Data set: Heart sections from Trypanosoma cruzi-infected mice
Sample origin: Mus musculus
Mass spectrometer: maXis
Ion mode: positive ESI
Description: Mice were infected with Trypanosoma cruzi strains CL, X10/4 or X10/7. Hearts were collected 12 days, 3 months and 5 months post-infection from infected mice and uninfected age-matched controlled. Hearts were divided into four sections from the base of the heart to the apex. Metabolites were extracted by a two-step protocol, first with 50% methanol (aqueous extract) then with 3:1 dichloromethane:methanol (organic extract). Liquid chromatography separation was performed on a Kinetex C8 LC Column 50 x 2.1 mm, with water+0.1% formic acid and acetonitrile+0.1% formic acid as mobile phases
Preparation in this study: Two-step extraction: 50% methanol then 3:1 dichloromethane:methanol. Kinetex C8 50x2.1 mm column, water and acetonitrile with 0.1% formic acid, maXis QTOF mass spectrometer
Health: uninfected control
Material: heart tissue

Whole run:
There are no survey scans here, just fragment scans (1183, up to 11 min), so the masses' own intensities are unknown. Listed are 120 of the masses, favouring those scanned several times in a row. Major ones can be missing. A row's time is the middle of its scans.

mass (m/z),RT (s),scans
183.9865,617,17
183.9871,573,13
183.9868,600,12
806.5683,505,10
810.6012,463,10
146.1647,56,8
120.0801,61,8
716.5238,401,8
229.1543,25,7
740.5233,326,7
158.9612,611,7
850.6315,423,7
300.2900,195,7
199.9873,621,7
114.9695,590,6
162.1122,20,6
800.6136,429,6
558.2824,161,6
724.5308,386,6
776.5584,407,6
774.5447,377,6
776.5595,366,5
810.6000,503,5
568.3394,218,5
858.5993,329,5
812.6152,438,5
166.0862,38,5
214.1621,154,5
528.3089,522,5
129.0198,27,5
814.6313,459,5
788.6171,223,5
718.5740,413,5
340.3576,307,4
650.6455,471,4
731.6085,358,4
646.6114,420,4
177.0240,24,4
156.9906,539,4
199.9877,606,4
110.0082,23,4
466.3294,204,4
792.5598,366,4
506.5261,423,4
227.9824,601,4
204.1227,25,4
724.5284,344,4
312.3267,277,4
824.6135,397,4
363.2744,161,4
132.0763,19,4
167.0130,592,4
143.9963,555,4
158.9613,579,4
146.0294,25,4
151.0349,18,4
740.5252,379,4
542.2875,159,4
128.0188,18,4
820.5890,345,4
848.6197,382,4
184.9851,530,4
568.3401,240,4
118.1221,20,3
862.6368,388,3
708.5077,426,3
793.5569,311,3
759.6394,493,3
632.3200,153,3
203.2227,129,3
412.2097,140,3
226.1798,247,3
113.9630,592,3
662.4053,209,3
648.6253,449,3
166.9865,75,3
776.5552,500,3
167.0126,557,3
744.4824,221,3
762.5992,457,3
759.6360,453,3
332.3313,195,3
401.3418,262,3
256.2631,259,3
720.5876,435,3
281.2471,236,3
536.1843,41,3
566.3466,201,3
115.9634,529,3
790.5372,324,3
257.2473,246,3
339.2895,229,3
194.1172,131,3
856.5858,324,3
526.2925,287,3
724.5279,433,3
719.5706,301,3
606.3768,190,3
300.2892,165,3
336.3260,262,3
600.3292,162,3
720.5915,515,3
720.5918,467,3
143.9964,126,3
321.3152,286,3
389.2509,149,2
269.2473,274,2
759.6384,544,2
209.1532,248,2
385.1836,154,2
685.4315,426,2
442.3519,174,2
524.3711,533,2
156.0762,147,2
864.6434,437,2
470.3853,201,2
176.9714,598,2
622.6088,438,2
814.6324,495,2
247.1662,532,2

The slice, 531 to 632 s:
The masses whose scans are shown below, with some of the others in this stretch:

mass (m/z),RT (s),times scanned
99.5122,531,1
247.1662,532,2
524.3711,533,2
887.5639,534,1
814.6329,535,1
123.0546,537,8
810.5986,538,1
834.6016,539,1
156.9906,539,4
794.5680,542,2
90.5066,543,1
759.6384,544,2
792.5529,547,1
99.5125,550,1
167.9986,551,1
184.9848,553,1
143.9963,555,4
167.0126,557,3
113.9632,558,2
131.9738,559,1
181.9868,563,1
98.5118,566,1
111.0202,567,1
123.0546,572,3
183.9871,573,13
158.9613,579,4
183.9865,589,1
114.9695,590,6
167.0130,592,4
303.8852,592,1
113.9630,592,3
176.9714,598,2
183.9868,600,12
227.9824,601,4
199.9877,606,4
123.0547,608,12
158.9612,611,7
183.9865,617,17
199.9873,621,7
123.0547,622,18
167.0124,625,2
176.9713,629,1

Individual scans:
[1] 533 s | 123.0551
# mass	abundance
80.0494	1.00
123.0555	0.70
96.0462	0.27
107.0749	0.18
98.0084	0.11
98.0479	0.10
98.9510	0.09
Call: Tentatively Nicotinamide, NC(=O)c1cccnc1 (C6H6N2O, [M+H]+). Class: Pyridines and derivatives.
Ranked candidates for C6H6N2O [M+H]+:
Nicotinamide, NC(=O)c1cccnc1 0.50
Isonicotinamide, NC(=O)c1ccncc1 0.17
not listed 0.33
Annotated peaks:
80.0494 C5H6N+ loss of HNCO
123.0555 C6H7N2O+ (precursor)

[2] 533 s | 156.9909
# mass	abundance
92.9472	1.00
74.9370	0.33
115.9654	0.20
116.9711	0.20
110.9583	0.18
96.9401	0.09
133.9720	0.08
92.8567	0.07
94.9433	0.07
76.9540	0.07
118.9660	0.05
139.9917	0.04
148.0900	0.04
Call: Likely inorganic or metal-containing ion.

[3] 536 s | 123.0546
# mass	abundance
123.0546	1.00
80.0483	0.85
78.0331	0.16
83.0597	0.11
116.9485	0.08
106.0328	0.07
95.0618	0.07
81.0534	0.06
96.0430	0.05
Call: Likely Nicotinamide, NC(=O)c1cccnc1 (C6H6N2O, [M+H]+).
Ranked candidates for C6H6N2O [M+H]+:
Nicotinamide, NC(=O)c1cccnc1 0.88
not listed 0.12
Annotated peaks:
78.0331 C5H4N+ loss of CH3NO
80.0483 C5H6N+ loss of HNCO
96.0430 C5H6NO+ loss of HCN
123.0546 C6H7N2O+ (precursor)

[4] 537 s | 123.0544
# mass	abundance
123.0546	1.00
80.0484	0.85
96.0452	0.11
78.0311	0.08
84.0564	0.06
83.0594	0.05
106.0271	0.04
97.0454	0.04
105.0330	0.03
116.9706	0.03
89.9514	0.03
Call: Likely Nicotinamide, NC(=O)c1cccnc1 (C6H6N2O, [M+H]+).
Ranked candidates for C6H6N2O [M+H]+:
Nicotinamide, NC(=O)c1cccnc1 0.88
not listed 0.12
Annotated peaks:
80.0484 C5H6N+ loss of HNCO
96.0452 C5H6NO+ loss of HCN
106.0271 C6H4NO+ loss of NH3
123.0546 C6H7N2O+ (precursor)

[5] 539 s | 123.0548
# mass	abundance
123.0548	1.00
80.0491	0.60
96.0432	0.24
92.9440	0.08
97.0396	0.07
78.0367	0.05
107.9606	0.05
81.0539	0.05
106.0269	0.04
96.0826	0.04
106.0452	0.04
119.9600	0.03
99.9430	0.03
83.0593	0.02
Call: Likely Nicotinamide, NC(=O)c1cccnc1 (C6H6N2O, [M+H]+). Class: Pyridines and derivatives.
Ranked candidates for C6H6N2O [M+H]+:
Nicotinamide, NC(=O)c1cccnc1 0.87
not listed 0.13
Annotated peaks:
80.0491 C5H6N+ loss of HNCO
96.0432 C5H6NO+ loss of HCN
97.0396 C4H5N2O+ loss of C2H2
106.0269 C6H4NO+ loss of NH3
123.0548 C6H7N2O+ (precursor)

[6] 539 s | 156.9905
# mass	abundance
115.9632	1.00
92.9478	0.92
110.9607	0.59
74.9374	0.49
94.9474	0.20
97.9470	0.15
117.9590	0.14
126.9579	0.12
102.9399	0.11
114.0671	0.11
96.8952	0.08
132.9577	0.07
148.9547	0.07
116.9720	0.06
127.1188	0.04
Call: Likely inorganic or metal-containing ion.

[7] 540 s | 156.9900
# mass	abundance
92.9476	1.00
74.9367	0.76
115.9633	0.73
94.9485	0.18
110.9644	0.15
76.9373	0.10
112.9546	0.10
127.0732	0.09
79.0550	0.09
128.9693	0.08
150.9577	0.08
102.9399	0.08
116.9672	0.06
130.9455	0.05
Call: Likely inorganic or metal-containing ion.

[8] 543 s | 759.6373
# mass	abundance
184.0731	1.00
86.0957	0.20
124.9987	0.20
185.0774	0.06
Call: SM 38:1;O2, C43H87N2O6P, [M+H]+; sphingomyelin by its class-specific fragments. Sum composition; the individual chains are not resolved.
Annotated peaks:
86.0957 C5H12N+

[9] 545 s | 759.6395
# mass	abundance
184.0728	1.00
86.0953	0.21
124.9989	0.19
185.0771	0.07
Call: SM 38:1;O2, C43H87N2O6P, [M+H]+; sphingomyelin by its class-specific fragments. Only the total of carbons and double bonds is known.
Annotated peaks:
86.0953 C5H12N+

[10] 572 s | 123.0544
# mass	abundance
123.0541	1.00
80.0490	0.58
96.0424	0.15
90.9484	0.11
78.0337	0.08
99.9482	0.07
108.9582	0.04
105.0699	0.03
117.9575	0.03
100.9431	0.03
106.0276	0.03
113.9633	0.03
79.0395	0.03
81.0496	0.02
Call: Best structure, with high confidence: Nicotinamide, NC(=O)c1cccnc1 (C6H6N2O, [M+H]+). Class: Pyridines and derivatives.
Ranked candidates for C6H6N2O [M+H]+:
Nicotinamide, NC(=O)c1cccnc1 0.94
not listed 0.06
Annotated peaks:
78.0337 C5H4N+ loss of CH3NO
80.0490 C5H6N+ loss of HNCO
96.0424 C5H6NO+ loss of HCN
106.0276 C6H4NO+ loss of NH3
123.0541 C6H7N2O+ (precursor)

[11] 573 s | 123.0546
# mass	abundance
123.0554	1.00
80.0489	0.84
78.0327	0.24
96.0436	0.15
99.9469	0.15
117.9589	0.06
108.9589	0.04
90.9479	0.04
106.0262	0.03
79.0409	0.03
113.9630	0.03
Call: Best structure, with high confidence: Nicotinamide, NC(=O)c1cccnc1 (C6H6N2O, [M+H]+).
Ranked candidates for C6H6N2O [M+H]+:
Nicotinamide, NC(=O)c1cccnc1 0.96
not listed 0.04
Annotated peaks:
78.0327 C5H4N+ loss of CH3NO
80.0489 C5H6N+ loss of HNCO
96.0436 C5H6NO+ loss of HCN
123.0554 C6H7N2O+ (precursor)

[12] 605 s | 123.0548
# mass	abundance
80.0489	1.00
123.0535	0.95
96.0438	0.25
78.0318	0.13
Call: Best structure, with high confidence: Nicotinamide, NC(=O)c1cccnc1 (C6H6N2O, [M+H]+). Class: Pyridines and derivatives.
Ranked candidates for C6H6N2O [M+H]+:
Nicotinamide, NC(=O)c1cccnc1 0.90
not listed 0.10
Annotated peaks:
78.0318 C5H4N+ loss of CH3NO
80.0489 C5H6N+ loss of HNCO
96.0438 C5H6NO+ loss of HCN
123.0535 C6H7N2O+ (precursor)

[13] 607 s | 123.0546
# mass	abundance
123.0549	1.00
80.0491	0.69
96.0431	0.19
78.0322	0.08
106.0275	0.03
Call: Best structure, with high confidence: Nicotinamide, NC(=O)c1cccnc1 (C6H6N2O, [M+H]+). Class: Pyridines and derivatives.
Ranked candidates for C6H6N2O [M+H]+:
Nicotinamide, NC(=O)c1cccnc1 0.90
not listed 0.10
Annotated peaks:
78.0322 C5H4N+ loss of CH3NO
80.0491 C5H6N+ loss of HNCO
96.0431 C5H6NO+ loss of HCN
106.0275 C6H4NO+ loss of NH3
123.0549 C6H7N2O+ (precursor)

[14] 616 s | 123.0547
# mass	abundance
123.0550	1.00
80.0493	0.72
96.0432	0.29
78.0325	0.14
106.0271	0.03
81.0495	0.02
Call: Best structure, with high confidence: Nicotinamide, NC(=O)c1cccnc1 (C6H6N2O, [M+H]+). Class: Pyridines and derivatives.
Ranked candidates for C6H6N2O [M+H]+:
Nicotinamide, NC(=O)c1cccnc1 0.90
not listed 0.10
Annotated peaks:
78.0325 C5H4N+ loss of CH3NO
80.0493 C5H6N+ loss of HNCO
96.0432 C5H6NO+ loss of HCN
106.0271 C6H4NO+ loss of NH3
123.0550 C6H7N2O+ (precursor)

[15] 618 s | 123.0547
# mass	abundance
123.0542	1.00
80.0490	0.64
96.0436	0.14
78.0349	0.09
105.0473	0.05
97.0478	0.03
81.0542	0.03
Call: Best structure, with high confidence: Nicotinamide, NC(=O)c1cccnc1 (C6H6N2O, [M+H]+). Class: Pyridines and derivatives.
Ranked candidates for C6H6N2O [M+H]+:
Nicotinamide, NC(=O)c1cccnc1 0.91
not listed 0.09
Annotated peaks:
78.0349 C5H4N+ loss of CH3NO
80.0490 C5H6N+ loss of HNCO
96.0436 C5H6NO+ loss of HCN
123.0542 C6H7N2O+ (precursor)

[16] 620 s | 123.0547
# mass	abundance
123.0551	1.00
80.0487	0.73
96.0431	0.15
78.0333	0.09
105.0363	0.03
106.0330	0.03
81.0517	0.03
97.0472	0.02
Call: Best structure, with high confidence: Nicotinamide, NC(=O)c1cccnc1 (C6H6N2O, [M+H]+). Class: Pyridines and derivatives.
Ranked candidates for C6H6N2O [M+H]+:
Nicotinamide, NC(=O)c1cccnc1 0.90
not listed 0.10
Annotated peaks:
78.0333 C5H4N+ loss of CH3NO
80.0487 C5H6N+ loss of HNCO
96.0431 C5H6NO+ loss of HCN
123.0551 C6H7N2O+ (precursor)

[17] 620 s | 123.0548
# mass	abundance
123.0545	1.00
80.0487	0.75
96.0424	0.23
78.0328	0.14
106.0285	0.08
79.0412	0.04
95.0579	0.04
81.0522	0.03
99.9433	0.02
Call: Best structure, with high confidence: Nicotinamide, NC(=O)c1cccnc1 (C6H6N2O, [M+H]+). Class: Pyridines and derivatives.
Ranked candidates for C6H6N2O [M+H]+:
Nicotinamide, NC(=O)c1cccnc1 0.90
not listed 0.10
Annotated peaks:
78.0328 C5H4N+ loss of CH3NO
80.0487 C5H6N+ loss of HNCO
96.0424 C5H6NO+ loss of HCN
106.0285 C6H4NO+ loss of NH3
123.0545 C6H7N2O+ (precursor)

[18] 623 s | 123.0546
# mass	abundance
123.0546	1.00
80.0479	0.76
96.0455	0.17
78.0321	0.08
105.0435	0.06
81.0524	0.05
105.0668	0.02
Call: Best structure, with high confidence: Nicotinamide, NC(=O)c1cccnc1 (C6H6N2O, [M+H]+). Class: Pyridines and derivatives.
Ranked candidates for C6H6N2O [M+H]+:
Nicotinamide, NC(=O)c1cccnc1 0.90
not listed 0.10
Annotated peaks:
78.0321 C5H4N+ loss of CH3NO
80.0479 C5H6N+ loss of HNCO
96.0455 C5H6NO+ loss of HCN
105.0435 C6H5N2+ loss of H2O
123.0546 C6H7N2O+ (precursor)

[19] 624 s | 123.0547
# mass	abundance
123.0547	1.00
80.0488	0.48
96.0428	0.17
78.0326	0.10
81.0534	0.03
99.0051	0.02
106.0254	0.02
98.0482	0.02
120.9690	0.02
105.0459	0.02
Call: Best structure, with high confidence: Nicotinamide, NC(=O)c1cccnc1 (C6H6N2O, [M+H]+). Class: Pyridines and derivatives.
Ranked candidates for C6H6N2O [M+H]+:
Nicotinamide, NC(=O)c1cccnc1 0.90
not listed 0.10
Annotated peaks:
78.0326 C5H4N+ loss of CH3NO
80.0488 C5H6N+ loss of HNCO
96.0428 C5H6NO+ loss of HCN
123.0547 C6H7N2O+ (precursor)

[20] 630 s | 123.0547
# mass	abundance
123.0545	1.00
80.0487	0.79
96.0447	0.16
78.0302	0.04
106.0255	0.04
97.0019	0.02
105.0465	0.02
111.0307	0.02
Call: Level 2: Nicotinamide | C6H6N2O | [M+H]+ | NC(=O)c1cccnc1 The spectrum does not separate it from Isonicotinamide (NC(=O)c1ccncc1).
Annotated peaks:
80.0487 C5H6N+ loss of HNCO
96.0447 C5H6NO+ loss of HCN
123.0545 C6H7N2O+ (precursor)

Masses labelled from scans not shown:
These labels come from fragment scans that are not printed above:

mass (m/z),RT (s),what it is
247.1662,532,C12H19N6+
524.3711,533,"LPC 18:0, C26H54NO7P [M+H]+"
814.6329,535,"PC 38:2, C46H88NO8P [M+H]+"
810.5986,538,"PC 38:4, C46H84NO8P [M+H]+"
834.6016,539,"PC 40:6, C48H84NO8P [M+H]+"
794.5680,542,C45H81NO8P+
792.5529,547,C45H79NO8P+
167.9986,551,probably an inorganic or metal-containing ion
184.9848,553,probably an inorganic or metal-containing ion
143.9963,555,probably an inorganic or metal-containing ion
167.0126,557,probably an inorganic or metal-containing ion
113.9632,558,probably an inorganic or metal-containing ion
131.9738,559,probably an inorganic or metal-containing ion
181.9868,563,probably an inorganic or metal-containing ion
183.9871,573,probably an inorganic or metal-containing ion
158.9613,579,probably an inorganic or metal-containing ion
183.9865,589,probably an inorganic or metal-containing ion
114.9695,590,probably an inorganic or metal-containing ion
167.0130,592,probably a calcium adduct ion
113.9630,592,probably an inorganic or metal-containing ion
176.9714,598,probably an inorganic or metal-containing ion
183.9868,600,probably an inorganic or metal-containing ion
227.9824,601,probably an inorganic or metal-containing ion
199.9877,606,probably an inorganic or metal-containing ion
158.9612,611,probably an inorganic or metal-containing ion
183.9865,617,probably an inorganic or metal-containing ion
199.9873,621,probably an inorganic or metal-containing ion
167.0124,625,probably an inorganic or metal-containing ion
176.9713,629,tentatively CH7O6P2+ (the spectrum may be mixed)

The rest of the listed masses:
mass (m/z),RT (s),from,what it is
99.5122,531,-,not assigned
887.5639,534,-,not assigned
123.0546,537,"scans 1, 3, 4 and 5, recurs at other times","likely Nicotinamide, C6H6N2O [M+H]+ (perhaps background, or a peak's tail)"
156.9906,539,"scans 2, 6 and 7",probably an inorganic or metal-containing ion
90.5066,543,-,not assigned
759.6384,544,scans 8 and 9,"SM 38:1;O2, C43H87N2O6P [M+H]+"
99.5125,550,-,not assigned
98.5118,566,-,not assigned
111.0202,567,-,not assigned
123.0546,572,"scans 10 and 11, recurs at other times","Nicotinamide, C6H6N2O [M+H]+ (perhaps background, or a peak's tail)"
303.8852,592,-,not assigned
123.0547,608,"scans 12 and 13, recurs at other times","Nicotinamide, C6H6N2O [M+H]+ (perhaps background, or a peak's tail)"
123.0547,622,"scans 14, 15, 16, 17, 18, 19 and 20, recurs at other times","Nicotinamide, C6H6N2O [M+H]+ (perhaps background, or a peak's tail)"